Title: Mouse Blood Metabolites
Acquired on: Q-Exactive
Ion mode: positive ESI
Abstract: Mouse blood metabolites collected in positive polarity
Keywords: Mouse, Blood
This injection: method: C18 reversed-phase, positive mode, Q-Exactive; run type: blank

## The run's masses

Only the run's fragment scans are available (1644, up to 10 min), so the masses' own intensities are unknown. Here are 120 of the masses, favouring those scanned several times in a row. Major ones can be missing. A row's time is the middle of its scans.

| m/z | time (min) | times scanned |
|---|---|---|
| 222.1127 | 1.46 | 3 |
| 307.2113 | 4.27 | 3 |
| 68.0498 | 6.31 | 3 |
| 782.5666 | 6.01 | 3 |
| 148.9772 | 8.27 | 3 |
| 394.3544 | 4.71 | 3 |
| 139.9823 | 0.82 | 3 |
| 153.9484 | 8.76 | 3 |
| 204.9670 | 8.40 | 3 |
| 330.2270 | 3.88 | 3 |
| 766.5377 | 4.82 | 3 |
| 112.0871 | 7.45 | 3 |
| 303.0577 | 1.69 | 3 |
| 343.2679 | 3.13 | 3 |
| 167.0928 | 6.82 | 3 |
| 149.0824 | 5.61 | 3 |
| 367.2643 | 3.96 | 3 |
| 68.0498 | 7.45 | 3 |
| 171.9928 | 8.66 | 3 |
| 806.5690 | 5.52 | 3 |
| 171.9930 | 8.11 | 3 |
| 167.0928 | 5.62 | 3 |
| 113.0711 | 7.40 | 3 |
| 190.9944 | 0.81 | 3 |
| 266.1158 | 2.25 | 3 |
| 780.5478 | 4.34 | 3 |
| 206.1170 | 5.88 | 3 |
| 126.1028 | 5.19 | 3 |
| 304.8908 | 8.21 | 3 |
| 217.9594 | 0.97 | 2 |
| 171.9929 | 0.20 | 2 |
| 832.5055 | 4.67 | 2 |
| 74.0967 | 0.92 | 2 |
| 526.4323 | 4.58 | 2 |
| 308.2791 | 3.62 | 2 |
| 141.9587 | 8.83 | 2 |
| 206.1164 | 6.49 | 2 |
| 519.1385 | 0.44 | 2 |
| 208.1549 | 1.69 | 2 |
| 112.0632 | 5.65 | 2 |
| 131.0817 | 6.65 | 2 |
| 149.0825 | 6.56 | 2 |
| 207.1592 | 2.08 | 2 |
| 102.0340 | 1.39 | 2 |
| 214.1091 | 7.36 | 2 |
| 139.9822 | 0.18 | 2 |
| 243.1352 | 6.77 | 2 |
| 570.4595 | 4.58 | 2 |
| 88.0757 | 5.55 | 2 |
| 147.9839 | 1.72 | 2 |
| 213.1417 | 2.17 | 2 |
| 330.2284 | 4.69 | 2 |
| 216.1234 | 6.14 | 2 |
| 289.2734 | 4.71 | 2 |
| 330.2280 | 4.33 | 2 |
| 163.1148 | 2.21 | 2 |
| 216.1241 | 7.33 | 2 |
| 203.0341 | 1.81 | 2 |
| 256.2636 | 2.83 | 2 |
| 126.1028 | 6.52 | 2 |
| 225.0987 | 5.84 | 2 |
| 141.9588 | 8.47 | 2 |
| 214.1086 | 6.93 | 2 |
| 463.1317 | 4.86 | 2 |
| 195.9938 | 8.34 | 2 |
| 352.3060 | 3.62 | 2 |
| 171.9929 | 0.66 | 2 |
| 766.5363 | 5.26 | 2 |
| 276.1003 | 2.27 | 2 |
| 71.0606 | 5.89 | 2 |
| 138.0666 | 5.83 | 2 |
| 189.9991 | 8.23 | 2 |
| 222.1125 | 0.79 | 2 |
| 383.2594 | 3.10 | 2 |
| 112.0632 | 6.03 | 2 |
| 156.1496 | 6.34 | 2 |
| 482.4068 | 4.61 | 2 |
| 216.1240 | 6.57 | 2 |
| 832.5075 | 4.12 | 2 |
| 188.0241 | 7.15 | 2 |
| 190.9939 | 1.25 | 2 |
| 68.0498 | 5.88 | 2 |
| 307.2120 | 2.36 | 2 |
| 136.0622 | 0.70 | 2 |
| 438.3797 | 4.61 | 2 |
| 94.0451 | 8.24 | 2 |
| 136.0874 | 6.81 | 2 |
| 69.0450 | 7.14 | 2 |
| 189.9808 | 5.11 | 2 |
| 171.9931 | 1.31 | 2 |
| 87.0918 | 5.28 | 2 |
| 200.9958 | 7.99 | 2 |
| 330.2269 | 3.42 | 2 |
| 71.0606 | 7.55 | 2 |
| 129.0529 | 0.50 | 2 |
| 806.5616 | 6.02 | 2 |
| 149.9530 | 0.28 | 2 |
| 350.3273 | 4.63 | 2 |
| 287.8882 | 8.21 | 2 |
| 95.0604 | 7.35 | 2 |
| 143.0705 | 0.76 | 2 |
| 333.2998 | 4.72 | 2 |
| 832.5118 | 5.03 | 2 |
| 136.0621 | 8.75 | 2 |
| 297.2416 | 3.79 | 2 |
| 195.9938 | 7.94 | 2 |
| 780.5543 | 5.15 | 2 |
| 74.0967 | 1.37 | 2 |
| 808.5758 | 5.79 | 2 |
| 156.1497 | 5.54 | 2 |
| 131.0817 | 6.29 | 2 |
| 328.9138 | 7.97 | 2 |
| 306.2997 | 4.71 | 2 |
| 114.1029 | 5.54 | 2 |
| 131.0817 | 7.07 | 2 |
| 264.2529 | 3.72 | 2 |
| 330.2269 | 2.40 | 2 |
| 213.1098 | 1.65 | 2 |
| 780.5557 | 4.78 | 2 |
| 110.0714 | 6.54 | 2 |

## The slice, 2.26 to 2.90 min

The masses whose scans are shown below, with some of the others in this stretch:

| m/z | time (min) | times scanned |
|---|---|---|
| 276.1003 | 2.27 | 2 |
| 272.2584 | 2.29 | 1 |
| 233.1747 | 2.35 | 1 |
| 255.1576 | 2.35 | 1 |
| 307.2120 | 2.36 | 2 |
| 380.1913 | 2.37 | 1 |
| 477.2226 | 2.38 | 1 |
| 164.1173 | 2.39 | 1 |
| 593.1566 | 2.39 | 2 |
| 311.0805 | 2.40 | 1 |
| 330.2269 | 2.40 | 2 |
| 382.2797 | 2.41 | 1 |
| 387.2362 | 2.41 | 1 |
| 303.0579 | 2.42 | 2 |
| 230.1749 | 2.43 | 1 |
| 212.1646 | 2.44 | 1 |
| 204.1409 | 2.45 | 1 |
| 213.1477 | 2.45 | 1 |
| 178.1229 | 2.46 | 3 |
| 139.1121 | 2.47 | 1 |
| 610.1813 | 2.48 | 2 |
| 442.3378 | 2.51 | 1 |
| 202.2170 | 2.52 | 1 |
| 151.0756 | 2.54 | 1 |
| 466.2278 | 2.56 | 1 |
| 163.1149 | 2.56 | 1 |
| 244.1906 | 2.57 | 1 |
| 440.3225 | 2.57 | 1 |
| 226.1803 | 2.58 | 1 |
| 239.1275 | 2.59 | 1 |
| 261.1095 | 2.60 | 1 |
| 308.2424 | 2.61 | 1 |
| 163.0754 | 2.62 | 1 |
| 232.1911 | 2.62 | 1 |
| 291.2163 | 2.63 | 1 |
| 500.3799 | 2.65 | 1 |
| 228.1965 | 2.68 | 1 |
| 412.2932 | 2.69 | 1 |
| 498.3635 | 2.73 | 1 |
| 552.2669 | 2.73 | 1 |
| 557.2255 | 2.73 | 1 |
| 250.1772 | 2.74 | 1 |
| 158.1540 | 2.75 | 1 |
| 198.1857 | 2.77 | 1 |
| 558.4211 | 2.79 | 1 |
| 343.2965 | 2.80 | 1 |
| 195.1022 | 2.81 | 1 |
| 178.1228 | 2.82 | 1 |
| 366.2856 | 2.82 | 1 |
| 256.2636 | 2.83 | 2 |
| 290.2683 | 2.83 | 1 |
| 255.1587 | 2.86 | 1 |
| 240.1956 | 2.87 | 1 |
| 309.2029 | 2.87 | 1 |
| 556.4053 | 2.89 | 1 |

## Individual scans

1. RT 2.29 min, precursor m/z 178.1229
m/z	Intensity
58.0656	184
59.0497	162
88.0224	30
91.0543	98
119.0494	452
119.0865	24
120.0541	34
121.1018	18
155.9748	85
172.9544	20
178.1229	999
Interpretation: Ion formula C11H16NO+; adduct and structure open. Estimated probability 1.00.
Peak assignments: m/z 178.1229 C11H16NO+ (precursor); m/z 121.1018 C9H13+ (loss of C2H3NO); m/z 119.0865 C9H11+ (loss of C2H5NO); m/z 119.0494 C8H7O+ (loss of C3H9N); m/z 91.0543 C7H7+ (loss of C4H9NO); m/z 59.0497 C3H7O+; m/z 58.0656 C3H8N+
Chance of each structure for C11H16NO [M]+: (3-formylphenyl)methyl-trimethylazanium, C[N+](C)(C)Cc1cccc(C=O)c1: 34%; (2-formylphenyl)methyl-trimethylazanium, C[N+](C)(C)Cc1ccccc1C=O: 27%; trimethyl(phenacyl)azanium, C[N+](C)(C)CC(=O)c1ccccc1: 16%; (4-formylphenyl)methyl-trimethylazanium, C[N+](C)(C)Cc1ccc(C=O)cc1: 4%; something else: 19%

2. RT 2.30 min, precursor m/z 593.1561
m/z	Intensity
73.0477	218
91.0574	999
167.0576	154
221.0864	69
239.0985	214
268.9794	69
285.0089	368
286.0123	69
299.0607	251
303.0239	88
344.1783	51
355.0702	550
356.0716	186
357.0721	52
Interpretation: Likely siloxane background ion. Estimated probability 0.95.

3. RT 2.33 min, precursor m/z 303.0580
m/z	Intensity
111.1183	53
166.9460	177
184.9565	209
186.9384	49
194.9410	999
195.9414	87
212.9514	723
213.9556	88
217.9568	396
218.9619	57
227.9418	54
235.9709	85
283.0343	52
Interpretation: Likely inorganic or metal-containing ion. Estimated probability 0.80.

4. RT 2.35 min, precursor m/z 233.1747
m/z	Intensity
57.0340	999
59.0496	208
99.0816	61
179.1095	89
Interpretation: Ion formula C12H25O4+; adduct and structure open. Estimated probability 0.99.
Peak assignments: m/z 99.0816 C6H11O+; m/z 59.0496 C3H7O+; m/z 57.0340 C3H5O+
Chance of each structure: C=CCOCC(C)OCC(C)OCC(C)O as [M+H]+: 15%; Tetrapropylene glycol, CC(O)COC(C)COC(C)COC(C)CO as [M+H-H2O]+: 5%; something else: 80%

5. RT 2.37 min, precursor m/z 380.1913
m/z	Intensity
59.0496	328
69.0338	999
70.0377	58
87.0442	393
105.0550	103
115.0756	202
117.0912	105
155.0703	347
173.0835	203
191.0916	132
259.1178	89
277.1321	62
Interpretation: Ion formula C16H30NO9+; adduct and structure open. Estimated probability 1.00. Likely class: Carboxylic acids and derivatives.
Peak assignments: m/z 259.1178 C12H19O6+; m/z 191.0916 C8H15O5+; m/z 155.0703 C8H11O3+; m/z 117.0912 C6H13O2+; m/z 115.0756 C6H11O2+; m/z 105.0550 C4H9O3+; m/z 87.0442 C4H7O2+; m/z 69.0338 C4H5O+; m/z 59.0496 C3H7O+

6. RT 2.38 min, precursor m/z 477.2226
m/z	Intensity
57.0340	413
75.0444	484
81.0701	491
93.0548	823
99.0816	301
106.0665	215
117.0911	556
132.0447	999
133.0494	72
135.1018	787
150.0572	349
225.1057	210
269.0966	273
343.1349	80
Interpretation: Ion C24H33N2O8+, likely [M+H]+ of C24H32N2O8; structure open. Estimated probability 0.73. Likely class: Benzene and substituted derivatives.
Peak assignments: m/z 343.1349 C23H19O3+; m/z 269.0966 C8H17N2O8+; m/z 135.1018 C6H15O3+; m/z 132.0447 C8H6NO+; m/z 117.0911 C6H13O2+; m/z 106.0665 C7H8N+; m/z 99.0816 C6H11O+; m/z 93.0548 C3H9O3+; m/z 81.0701 C6H9+; m/z 75.0444 C3H7O2+; m/z 57.0340 C3H5O+

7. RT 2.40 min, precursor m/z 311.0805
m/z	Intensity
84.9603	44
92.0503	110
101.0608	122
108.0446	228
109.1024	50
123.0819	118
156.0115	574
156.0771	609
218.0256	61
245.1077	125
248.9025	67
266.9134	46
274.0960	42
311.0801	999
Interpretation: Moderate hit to Sulfadimethoxine, c1cc(S(=O)(=O)Nc2cc(OC)nc(OC)n2)ccc1N; C12H14N4O4S as [M+H]+. The formula is firmer than the structure. The spectrum does not separate it from Sulfadoxine (COc1ncnc(NS(=O)(=O)c2ccc(N)cc2)c1OC). (Benzenoids / Benzene and substituted derivatives).
Peak assignments: m/z 311.0801 C12H15N4O4S+ (precursor); m/z 156.0771 C6H10N3O2+; m/z 156.0115 C6H6NO2S+; m/z 108.0446 C6H6NO+; m/z 92.0503 C6H6N+

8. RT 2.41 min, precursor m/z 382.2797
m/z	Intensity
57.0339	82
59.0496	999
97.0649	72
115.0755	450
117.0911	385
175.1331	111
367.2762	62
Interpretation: Ion C18H40NO7+, likely [M+NH4]+ of C18H36O7; structure open. Estimated probability 0.98. Likely class: Organooxygen compounds.
Peak assignments: m/z 175.1331 C9H19O3+; m/z 117.0911 C6H13O2+; m/z 115.0755 C6H11O2+; m/z 97.0649 C6H9O+; m/z 59.0496 C3H7O+; m/z 57.0339 C3H5O+

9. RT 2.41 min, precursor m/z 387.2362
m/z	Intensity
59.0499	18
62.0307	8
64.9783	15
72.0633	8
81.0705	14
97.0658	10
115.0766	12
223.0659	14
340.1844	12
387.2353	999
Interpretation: Elutes with scan 8, and the two masses fit one molecule, C18H36O7, as [M+NH4]+ there and [M+Na]+ here. The ion is then C18H36NaO7+.
Peak assignments: m/z 387.2353 C18H36NaO7+ (precursor); m/z 115.0766 C6H11O2+; m/z 97.0658 C6H9O+; m/z 81.0705 C6H9+; m/z 59.0499 C3H7O+

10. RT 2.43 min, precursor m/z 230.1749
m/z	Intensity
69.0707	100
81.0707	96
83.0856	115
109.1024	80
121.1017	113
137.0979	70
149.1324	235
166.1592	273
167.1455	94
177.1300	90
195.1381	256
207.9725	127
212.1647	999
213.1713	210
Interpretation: Ion C12H24NO3+, likely [M+H]+ of C12H23NO3; structure open. Estimated probability 0.95. Likely class: Fatty Acyls.
Peak assignments: m/z 212.1647 C12H22NO2+ (loss of H2O); m/z 195.1381 C12H19O2+ (loss of H2O + NH3); m/z 166.1592 C11H20N+ (loss of CH2O2 + H2O); m/z 149.1324 C11H17+; m/z 137.0979 C9H13O+; m/z 121.1017 C9H13+; m/z 109.1024 C8H13+; m/z 83.0856 C6H11+; m/z 81.0707 C6H9+; m/z 69.0707 C5H9+
Chance of each structure for C12H23NO3 [M+H]+: 12-amino-12-oxododecanoic acid, NC(=O)CCCCCCCCCCC(=O)O (in silico): 21%; something else: 79%

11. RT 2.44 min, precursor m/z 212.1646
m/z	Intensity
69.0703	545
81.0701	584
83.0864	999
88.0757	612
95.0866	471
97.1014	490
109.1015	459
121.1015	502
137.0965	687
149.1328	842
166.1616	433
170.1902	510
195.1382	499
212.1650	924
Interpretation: Comes out with scan 10, and the two masses fit one molecule, C12H23NO3, as [M+H]+ there and [M+H-H2O]+ here. The ion is then C12H22NO2+.
Peak assignments: m/z 212.1650 C12H22NO2+ (precursor); m/z 195.1382 C12H19O2+ (loss of NH3); m/z 149.1328 C11H17+ (loss of CH5NO2); m/z 137.0965 C9H13O+ (loss of C3H9NO); m/z 121.1015 C9H13+ (loss of C3H9NO2); m/z 109.1015 C8H13+; m/z 97.1014 C7H13+; m/z 95.0866 C7H11+; m/z 83.0864 C6H11+; m/z 81.0701 C6H9+; m/z 69.0703 C5H9+

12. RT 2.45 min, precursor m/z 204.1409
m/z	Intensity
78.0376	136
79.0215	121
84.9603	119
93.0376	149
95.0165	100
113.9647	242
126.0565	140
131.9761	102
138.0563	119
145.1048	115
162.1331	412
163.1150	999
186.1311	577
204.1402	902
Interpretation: Losses from the precursor: H2O to 186.1311. Formula candidates: C10H22NOS+, score 0.68. The first would be C10H21NOS as [M+H]+. Under C10H22NOS+: fragments: 186.1311 C10H20NS+, 163.1150 C8H19OS+, 162.1331 C8H20NS+, 145.1048 C8H17S+, 93.0376 C3H9OS+, 79.0215 C2H7OS+, 78.0376 C2H8NS+. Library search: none.

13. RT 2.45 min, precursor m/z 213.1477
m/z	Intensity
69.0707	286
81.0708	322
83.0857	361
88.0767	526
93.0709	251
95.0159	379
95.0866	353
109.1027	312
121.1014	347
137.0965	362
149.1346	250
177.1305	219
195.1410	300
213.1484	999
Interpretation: Elutes with scan 10, and the two masses fit one molecule, C12H23NO3, as [M+H]+ there and [M+H-NH3]+ here. So this ion is probably C12H21O3+.
Peak assignments: m/z 213.1484 C12H21O3+ (precursor); m/z 137.0965 C9H13O+ (loss of C3H8O2); m/z 121.1014 C9H13+ (loss of C3H8O3); m/z 109.1027 C8H13+; m/z 95.0866 C7H11+; m/z 93.0709 C7H9+; m/z 83.0857 C6H11+; m/z 81.0708 C6H9+; m/z 69.0707 C5H9+

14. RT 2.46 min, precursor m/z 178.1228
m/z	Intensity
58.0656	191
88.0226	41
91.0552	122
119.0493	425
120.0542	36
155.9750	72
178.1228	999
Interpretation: Ion formula C11H16NO+; adduct and structure open. Estimated probability 1.00.
Peak assignments: m/z 178.1228 C11H16NO+ (precursor); m/z 119.0493 C8H7O+ (loss of C3H9N); m/z 91.0552 C7H7+ (loss of C4H9NO); m/z 58.0656 C3H8N+
Chance of each structure for C11H16NO [M]+: (3-formylphenyl)methyl-trimethylazanium, C[N+](C)(C)Cc1cccc(C=O)c1: 34%; (2-formylphenyl)methyl-trimethylazanium, C[N+](C)(C)Cc1ccccc1C=O: 27%; trimethyl(phenacyl)azanium, C[N+](C)(C)CC(=O)c1ccccc1: 16%; (4-formylphenyl)methyl-trimethylazanium, C[N+](C)(C)Cc1ccc(C=O)cc1: 4%; something else: 19%

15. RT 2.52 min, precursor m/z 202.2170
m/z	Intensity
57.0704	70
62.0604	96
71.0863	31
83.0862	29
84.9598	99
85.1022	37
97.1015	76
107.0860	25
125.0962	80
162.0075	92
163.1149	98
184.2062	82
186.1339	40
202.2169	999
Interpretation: Ion formula probably C12H28NO+.

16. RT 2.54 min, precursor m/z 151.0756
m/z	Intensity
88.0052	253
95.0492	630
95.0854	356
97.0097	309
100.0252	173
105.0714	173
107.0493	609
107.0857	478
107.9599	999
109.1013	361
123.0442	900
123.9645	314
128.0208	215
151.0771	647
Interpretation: Losses from the precursor: C2H4 to 123.0442, CO2 to 107.0857, CH2O2 to 105.0714. No formula scored well. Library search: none.

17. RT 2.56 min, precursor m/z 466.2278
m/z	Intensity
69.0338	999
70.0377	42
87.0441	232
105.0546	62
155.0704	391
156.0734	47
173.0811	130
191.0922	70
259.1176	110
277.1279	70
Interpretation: [M+NH4]+ of C20H32O11; best candidate, uncertain: CC(O)CC(=O)OC(C)CC(=O)OC(C)CC(=O)OC(C)CC(=O)OC(C)CC(=O)O. Estimated probability 0.68. Likely class: Carboxylic acids and derivatives.
Peak assignments: m/z 277.1279 C12H21O7+; m/z 259.1176 C12H19O6+; m/z 191.0922 C8H15O5+; m/z 173.0811 C8H13O4+; m/z 155.0704 C8H11O3+; m/z 105.0546 C4H9O3+; m/z 87.0441 C4H7O2+; m/z 69.0338 C4H5O+
Chance of each structure for C20H32O11 [M+NH4]+: CC(O)CC(=O)OC(C)CC(=O)OC(C)CC(=O)OC(C)CC(=O)OC(C)CC(=O)O: 68%; something else: 32%

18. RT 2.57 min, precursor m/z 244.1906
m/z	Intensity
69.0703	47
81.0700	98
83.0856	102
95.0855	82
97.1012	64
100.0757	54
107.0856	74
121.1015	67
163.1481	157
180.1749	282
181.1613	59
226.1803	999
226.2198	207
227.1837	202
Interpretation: Ion C13H26NO3+, likely [M+H]+ of C13H25NO3; structure open. Estimated probability 0.92.
Peak assignments: m/z 226.1803 C13H24NO2+ (loss of H2O); m/z 180.1749 C12H22N+ (loss of CH2O2 + H2O); m/z 163.1481 C12H19+; m/z 121.1015 C9H13+; m/z 107.0856 C8H11+; m/z 100.0757 C5H10NO+; m/z 97.1012 C7H13+; m/z 95.0855 C7H11+; m/z 83.0856 C6H11+; m/z 81.0700 C6H9+; m/z 69.0703 C5H9+
Chance of each structure for C13H25NO3 [M+H]+: 12-formamidododecanoic acid, O=CNCCCCCCCCCCCC(=O)O: 20%; N-Undecanoylglycine, CCCCCCCCCCC(=O)NCC(=O)O: 10%; something else: 70%

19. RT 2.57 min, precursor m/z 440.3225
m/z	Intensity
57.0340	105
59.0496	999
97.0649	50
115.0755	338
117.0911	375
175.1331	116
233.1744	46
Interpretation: Ion C21H46NO8+, likely [M+NH4]+ of C21H42O8; structure open. Estimated probability 0.99. Likely class: Organooxygen compounds.
Peak assignments: m/z 233.1744 C12H25O4+; m/z 175.1331 C9H19O3+; m/z 117.0911 C6H13O2+; m/z 115.0755 C6H11O2+; m/z 97.0649 C6H9O+; m/z 59.0496 C3H7O+; m/z 57.0340 C3H5O+
Chance of each structure for C21H42O8 [M+NH4]+: CC(O)COC(C)COC(C)COC(C)COC(C)COC(C)COCC1CO1 (in silico): 10%; CC(=O)COC(C)COC(C)COC(C)COC(C)COC(C)COC(C)CO (in silico): 3%; something else: 87%

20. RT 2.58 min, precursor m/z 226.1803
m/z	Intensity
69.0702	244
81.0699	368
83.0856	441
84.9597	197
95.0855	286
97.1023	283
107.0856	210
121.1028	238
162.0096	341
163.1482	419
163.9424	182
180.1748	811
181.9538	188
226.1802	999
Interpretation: Comes out with scan 18, and the two masses fit one molecule, C13H25NO3, as [M+H]+ there and [M+H-H2O]+ here. So this ion is probably C13H24NO2+.
Peak assignments: m/z 226.1802 C13H24NO2+ (precursor); m/z 180.1748 C12H22N+ (loss of CH2O2); m/z 163.1482 C12H19+ (loss of CH5NO2); m/z 121.1028 C9H13+; m/z 107.0856 C8H11+; m/z 97.1023 C7H13+; m/z 95.0855 C7H11+; m/z 83.0856 C6H11+; m/z 81.0699 C6H9+; m/z 69.0702 C5H9+

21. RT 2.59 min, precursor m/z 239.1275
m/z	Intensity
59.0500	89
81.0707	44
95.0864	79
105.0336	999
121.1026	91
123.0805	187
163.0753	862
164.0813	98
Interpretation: Ion C13H19O4+, likely [M+H]+ of C13H18O4; structure open. Estimated probability 0.94.
Peak assignments: m/z 163.0753 C10H11O2+ (loss of C3H8O2); m/z 123.0805 C8H11O+; m/z 121.1026 C9H13+; m/z 105.0336 C7H5O+; m/z 95.0864 C7H11+; m/z 81.0707 C6H9+; m/z 59.0500 C3H7O+
Chance of each structure for C13H18O4 [M+H]+: 2-[2-(2-methoxyethoxy)ethoxy]-1-phenylethanone, COCCOCCOCC(=O)c1ccccc1: 14%; 1-(2-hydroxypropoxy)propan-2-yl benzoate, CC(O)COCC(C)OC(=O)c1ccccc1: 9%; something else: 77%

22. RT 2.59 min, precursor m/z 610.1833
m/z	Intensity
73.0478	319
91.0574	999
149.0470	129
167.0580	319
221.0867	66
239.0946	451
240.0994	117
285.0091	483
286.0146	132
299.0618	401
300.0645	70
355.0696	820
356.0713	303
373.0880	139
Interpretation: Likely siloxane background ion. Estimated probability 0.95.

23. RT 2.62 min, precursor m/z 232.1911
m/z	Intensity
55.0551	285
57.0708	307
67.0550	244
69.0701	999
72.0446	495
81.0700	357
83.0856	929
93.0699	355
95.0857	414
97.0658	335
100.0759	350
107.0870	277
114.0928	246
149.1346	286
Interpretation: Ion C12H26NO3+, likely [M+H]+ of C12H25NO3; structure open. Estimated probability 0.81.
Peak assignments: m/z 149.1346 C11H17+; m/z 114.0928 C6H12NO+; m/z 107.0870 C8H11+; m/z 100.0759 C5H10NO+; m/z 97.0658 C6H9O+; m/z 95.0857 C7H11+; m/z 93.0699 C7H9+; m/z 83.0856 C6H11+; m/z 81.0700 C6H9+; m/z 72.0446 C3H6NO+; m/z 69.0701 C5H9+; m/z 67.0550 C5H7+; m/z 57.0708 C4H9+; m/z 55.0551 C4H7+

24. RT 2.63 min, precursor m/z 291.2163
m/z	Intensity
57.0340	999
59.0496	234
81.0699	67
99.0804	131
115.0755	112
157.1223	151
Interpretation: [M+H]+ of C15H30O5; a weak lead is C=CCOCC(C)OCC(C)OCC(C)OCC(C)O or something close to it. Estimated probability 0.51.
Peak assignments: m/z 157.1223 C9H17O2+; m/z 115.0755 C6H11O2+; m/z 99.0804 C6H11O+; m/z 81.0699 C6H9+; m/z 59.0496 C3H7O+; m/z 57.0340 C3H5O+
Chance of each structure for C15H30O5 [M+H]+: C=CCOCC(C)OCC(C)OCC(C)OCC(C)O: 40%; 2-[2-[2-(2-prop-2-enoxypropoxy)propoxy]propoxy]propan-1-ol, C=CCOC(C)COC(C)COC(C)COC(C)CO: 18%; something else: 42%

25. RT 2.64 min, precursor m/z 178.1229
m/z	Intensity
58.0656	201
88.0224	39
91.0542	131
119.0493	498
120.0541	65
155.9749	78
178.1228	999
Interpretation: Ion formula C11H16NO+; adduct and structure open. Estimated probability 1.00.
Peak assignments: m/z 178.1228 C11H16NO+ (precursor); m/z 119.0493 C8H7O+ (loss of C3H9N); m/z 91.0542 C7H7+ (loss of C4H9NO); m/z 58.0656 C3H8N+
Chance of each structure for C11H16NO [M]+: (3-formylphenyl)methyl-trimethylazanium, C[N+](C)(C)Cc1cccc(C=O)c1: 34%; (2-formylphenyl)methyl-trimethylazanium, C[N+](C)(C)Cc1ccccc1C=O: 27%; trimethyl(phenacyl)azanium, C[N+](C)(C)CC(=O)c1ccccc1: 16%; (4-formylphenyl)methyl-trimethylazanium, C[N+](C)(C)Cc1ccc(C=O)cc1: 4%; something else: 19%

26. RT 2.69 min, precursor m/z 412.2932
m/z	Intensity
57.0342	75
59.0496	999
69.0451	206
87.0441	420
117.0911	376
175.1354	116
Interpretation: Ion formula probably C19H42NO8+. Estimated probability 0.66.
Peak assignments: m/z 117.0911 C6H13O2+; m/z 87.0441 C4H7O2+; m/z 59.0496 C3H7O+; m/z 57.0342 C3H5O+
Chance of each structure for C19H38O8 [M+NH4]+: CC(COC(C)COC(C)COC(C)COC(C)COC(C)CO)OC=O (in silico): 10%; CC(O)COC(C)COC(C)COC(C)COC(C)COC(C)COC=O (in silico): 6%; something else: 84%

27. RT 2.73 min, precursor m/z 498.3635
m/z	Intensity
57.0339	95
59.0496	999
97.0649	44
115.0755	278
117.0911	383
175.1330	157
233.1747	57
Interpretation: Ion C24H52NO9+, likely [M+NH4]+ of C24H48O9; structure open. Estimated probability 0.88. Likely class: Organooxygen compounds.
Peak assignments: m/z 233.1747 C12H25O4+; m/z 175.1330 C9H19O3+; m/z 117.0911 C6H13O2+; m/z 115.0755 C6H11O2+; m/z 97.0649 C6H9O+; m/z 59.0496 C3H7O+; m/z 57.0339 C3H5O+

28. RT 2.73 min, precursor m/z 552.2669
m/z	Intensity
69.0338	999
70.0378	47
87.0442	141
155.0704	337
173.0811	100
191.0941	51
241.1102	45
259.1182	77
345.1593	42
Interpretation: [M+NH4]+ of C24H38O13, probably CC(O)CC(=O)OC(C)CC(=O)OC(C)CC(=O)OC(C)CC(=O)OC(C)CC(=O)OC(C)CC(=O)O. Estimated probability 0.79. Likely class: Carboxylic acids and derivatives.
Peak assignments: m/z 259.1182 C12H19O6+; m/z 173.0811 C8H13O4+; m/z 155.0704 C8H11O3+; m/z 87.0442 C4H7O2+; m/z 69.0338 C4H5O+
Chance of each structure for C24H38O13 [M+NH4]+: CC(O)CC(=O)OC(C)CC(=O)OC(C)CC(=O)OC(C)CC(=O)OC(C)CC(=O)OC(C)CC(=O)O: 79%; something else: 21%

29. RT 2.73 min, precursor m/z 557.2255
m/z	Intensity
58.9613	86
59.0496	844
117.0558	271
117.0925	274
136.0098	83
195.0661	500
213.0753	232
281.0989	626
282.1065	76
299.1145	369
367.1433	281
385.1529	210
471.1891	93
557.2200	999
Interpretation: Comes out with scan 28, and together they fit one molecule, C24H38O13, as [M+NH4]+ there and [M+Na]+ here. [M+Na]+ of C24H38O13, probably CC(O)CC(=O)OC(C)CC(=O)OC(C)CC(=O)OC(C)CC(=O)OC(C)CC(=O)OC(C)CC(=O)O. Estimated probability 0.71. Likely class: Carboxylic acids and derivatives. This ion alone may not settle the call.
Peak assignments: m/z 557.2200 C24H38NaO13+ (precursor); m/z 385.1529 C18H25O9+; m/z 367.1433 C18H23O8+; m/z 299.1145 C14H19O7+; m/z 195.0661 C10H11O4+; m/z 117.0925 C6H13O2+; m/z 117.0558 C5H9O3+; m/z 59.0496 C3H7O+

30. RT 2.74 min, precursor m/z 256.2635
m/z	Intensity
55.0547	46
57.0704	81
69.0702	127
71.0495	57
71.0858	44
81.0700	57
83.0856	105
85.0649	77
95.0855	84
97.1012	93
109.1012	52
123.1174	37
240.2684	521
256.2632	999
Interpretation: Ion formula C16H34NO+; adduct and structure open. Estimated probability 1.00.
Peak assignments: m/z 256.2632 C16H34NO+ (precursor); m/z 123.1174 C9H15+; m/z 109.1012 C8H13+; m/z 97.1012 C7H13+; m/z 95.0855 C7H11+; m/z 85.0649 C5H9O+; m/z 83.0856 C6H11+; m/z 81.0700 C6H9+; m/z 71.0858 C5H11+; m/z 71.0495 C4H7O+; m/z 69.0702 C5H9+; m/z 57.0704 C4H9+; m/z 55.0547 C4H7+

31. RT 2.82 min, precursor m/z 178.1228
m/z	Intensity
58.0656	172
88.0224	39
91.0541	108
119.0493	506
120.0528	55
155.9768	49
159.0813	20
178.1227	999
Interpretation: Ion formula C11H16NO+; adduct and structure open. Estimated probability 1.00.
Peak assignments: m/z 178.1227 C11H16NO+ (precursor); m/z 119.0493 C8H7O+ (loss of C3H9N); m/z 91.0541 C7H7+ (loss of C4H9NO); m/z 58.0656 C3H8N+
Chance of each structure for C11H16NO [M]+: (3-formylphenyl)methyl-trimethylazanium, C[N+](C)(C)Cc1cccc(C=O)c1: 34%; (2-formylphenyl)methyl-trimethylazanium, C[N+](C)(C)Cc1ccccc1C=O: 27%; trimethyl(phenacyl)azanium, C[N+](C)(C)CC(=O)c1ccccc1: 16%; (4-formylphenyl)methyl-trimethylazanium, C[N+](C)(C)Cc1ccc(C=O)cc1: 4%; something else: 19%

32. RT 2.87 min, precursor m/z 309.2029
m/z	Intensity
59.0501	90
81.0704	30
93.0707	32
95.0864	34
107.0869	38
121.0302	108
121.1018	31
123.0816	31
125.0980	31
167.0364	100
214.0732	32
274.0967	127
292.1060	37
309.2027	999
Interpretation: Fragments with one fitting formula: 125.0980 C8H13O+, 121.1018 C9H13+, 107.0869 C8H11+, 95.0864 C7H11+, 93.0707 C7H9+, 59.0501 C3H7O+. No formula scored well. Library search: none.

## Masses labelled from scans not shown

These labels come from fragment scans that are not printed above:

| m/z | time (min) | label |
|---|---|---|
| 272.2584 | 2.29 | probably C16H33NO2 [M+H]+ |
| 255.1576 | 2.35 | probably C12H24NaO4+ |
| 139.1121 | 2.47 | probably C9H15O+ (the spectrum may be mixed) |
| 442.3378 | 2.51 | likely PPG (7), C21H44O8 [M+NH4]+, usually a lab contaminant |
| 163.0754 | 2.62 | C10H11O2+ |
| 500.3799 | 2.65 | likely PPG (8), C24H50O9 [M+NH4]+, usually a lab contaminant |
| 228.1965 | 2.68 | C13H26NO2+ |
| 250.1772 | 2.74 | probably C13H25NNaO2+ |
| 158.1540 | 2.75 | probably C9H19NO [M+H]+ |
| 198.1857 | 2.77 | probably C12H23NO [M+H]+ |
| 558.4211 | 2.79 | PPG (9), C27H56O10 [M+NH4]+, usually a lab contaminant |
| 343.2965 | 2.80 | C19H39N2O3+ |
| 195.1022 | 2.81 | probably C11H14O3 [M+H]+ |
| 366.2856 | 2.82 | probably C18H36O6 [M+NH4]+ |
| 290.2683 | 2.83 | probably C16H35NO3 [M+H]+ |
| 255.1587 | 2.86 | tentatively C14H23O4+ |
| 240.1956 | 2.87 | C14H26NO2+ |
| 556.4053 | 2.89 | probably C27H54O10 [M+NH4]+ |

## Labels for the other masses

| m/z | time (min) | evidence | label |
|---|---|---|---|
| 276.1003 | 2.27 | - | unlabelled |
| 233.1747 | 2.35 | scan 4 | C12H25O4+ |
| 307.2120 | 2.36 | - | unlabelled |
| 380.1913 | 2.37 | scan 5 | C16H30NO9+ |
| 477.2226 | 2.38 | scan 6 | probably C24H32N2O8 [M+H]+ |
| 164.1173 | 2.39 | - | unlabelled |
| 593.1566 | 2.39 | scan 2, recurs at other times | probably a siloxane background ion (perhaps background, or a peak's tail) |
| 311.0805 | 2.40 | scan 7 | tentatively Sulfadimethoxine or an isomer, C12H14N4O4S [M+H]+, often an added standard |
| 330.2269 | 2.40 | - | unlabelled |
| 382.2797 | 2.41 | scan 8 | probably C18H36O7 [M+NH4]+ |
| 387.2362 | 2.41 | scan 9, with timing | probably [M+Na]+ of the molecule that gives 382.2797 (C18H36O7) |
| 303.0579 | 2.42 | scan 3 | probably an inorganic or metal-containing ion |
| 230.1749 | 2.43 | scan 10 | probably C12H23NO3 [M+H]+ |
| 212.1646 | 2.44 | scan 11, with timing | probably [M+H-H2O]+ of the molecule that gives 230.1749 (C12H23NO3) |
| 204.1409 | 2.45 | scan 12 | unlabelled |
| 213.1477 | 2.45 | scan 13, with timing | probably [M+H-NH3]+ of the molecule that gives 230.1749 (C12H23NO3) |
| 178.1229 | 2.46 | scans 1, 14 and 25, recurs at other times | C11H16NO+ (perhaps background, or a peak's tail) |
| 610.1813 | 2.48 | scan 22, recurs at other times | probably a siloxane background ion (perhaps background, or a peak's tail) |
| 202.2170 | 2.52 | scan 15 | tentatively C12H28NO+ |
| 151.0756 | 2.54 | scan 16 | unlabelled |
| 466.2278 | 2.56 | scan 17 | tentatively CC(O)CC(=O)OC(C)CC(=O)OC(C)CC(=O)OC(C)CC(=O)OC(C)CC(=O)O, C20H32O11 [M+NH4]+ |
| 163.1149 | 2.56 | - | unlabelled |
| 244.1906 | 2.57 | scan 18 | probably C13H25NO3 [M+H]+ |
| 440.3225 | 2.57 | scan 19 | probably C21H42O8 [M+NH4]+ |
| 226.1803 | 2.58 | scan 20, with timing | probably [M+H-H2O]+ of the molecule that gives 244.1906 (C13H25NO3) |
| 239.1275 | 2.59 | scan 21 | probably C13H18O4 [M+H]+ |
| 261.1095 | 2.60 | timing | probably [M+Na]+ of the molecule that gives 239.1275 (C13H18O4) |
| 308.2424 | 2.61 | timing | probably [M+NH4]+ of the molecule that gives 291.2163 (tentatively C=CCOCC(C)OCC(C)OCC(C)OCC(C)O or an isomer), usually a lab contaminant |
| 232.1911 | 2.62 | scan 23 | probably C12H25NO3 [M+H]+ |
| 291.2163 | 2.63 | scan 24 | tentatively C=CCOCC(C)OCC(C)OCC(C)OCC(C)O or an isomer, C15H30O5 [M+H]+, usually a lab contaminant |
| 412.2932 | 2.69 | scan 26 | tentatively C19H42NO8+ |
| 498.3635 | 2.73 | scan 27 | probably C24H48O9 [M+NH4]+ |
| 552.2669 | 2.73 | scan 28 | likely CC(O)CC(=O)OC(C)CC(=O)OC(C)CC(=O)OC(C)CC(=O)OC(C)CC(=O)OC(C)CC(=O)O, C24H38O13 [M+NH4]+, usually a lab contaminant |
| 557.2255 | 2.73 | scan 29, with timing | probably [M+Na]+ of the molecule that gives 552.2669 (C24H38O13), usually a lab contaminant |
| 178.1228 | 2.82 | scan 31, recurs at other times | C11H16NO+ (perhaps background, or a peak's tail) |
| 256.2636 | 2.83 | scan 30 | C16H34NO+ |
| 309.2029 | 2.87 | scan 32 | unlabelled |

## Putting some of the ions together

- At 2.41 min, 2 masses probably come from one molecule, C18H36O7: 382.2797 [M+NH4]+ and 387.2362 [M+Na]+.
- At 2.43 min, 3 masses probably come from one molecule, C12H23NO3: 230.1749 [M+H]+, 212.1646 [M+H-H2O]+ and 213.1477 [M+H-NH3]+.
- At 2.57 min, 2 masses probably come from one molecule, C13H25NO3: 244.1906 [M+H]+ and 226.1803 [M+H-H2O]+.
- At 2.59 min, 2 masses probably come from one molecule, C13H18O4: 239.1275 [M+H]+ and 261.1095 [M+Na]+.
- At 2.63 min, 2 masses probably come from one molecule, tentatively C=CCOCC(C)OCC(C)OCC(C)OCC(C)O or an isomer (C15H30O5), usually a lab contaminant: 291.2163 [M+H]+ and 308.2424 [M+NH4]+.
- At 2.73 min, 2 masses probably come from one molecule, likely CC(O)CC(=O)OC(C)CC(=O)OC(C)CC(=O)OC(C)CC(=O)OC(C)CC(=O)OC(C)CC(=O)O (C24H38O13), usually a lab contaminant: 552.2669 [M+NH4]+ and 557.2255 [M+Na]+.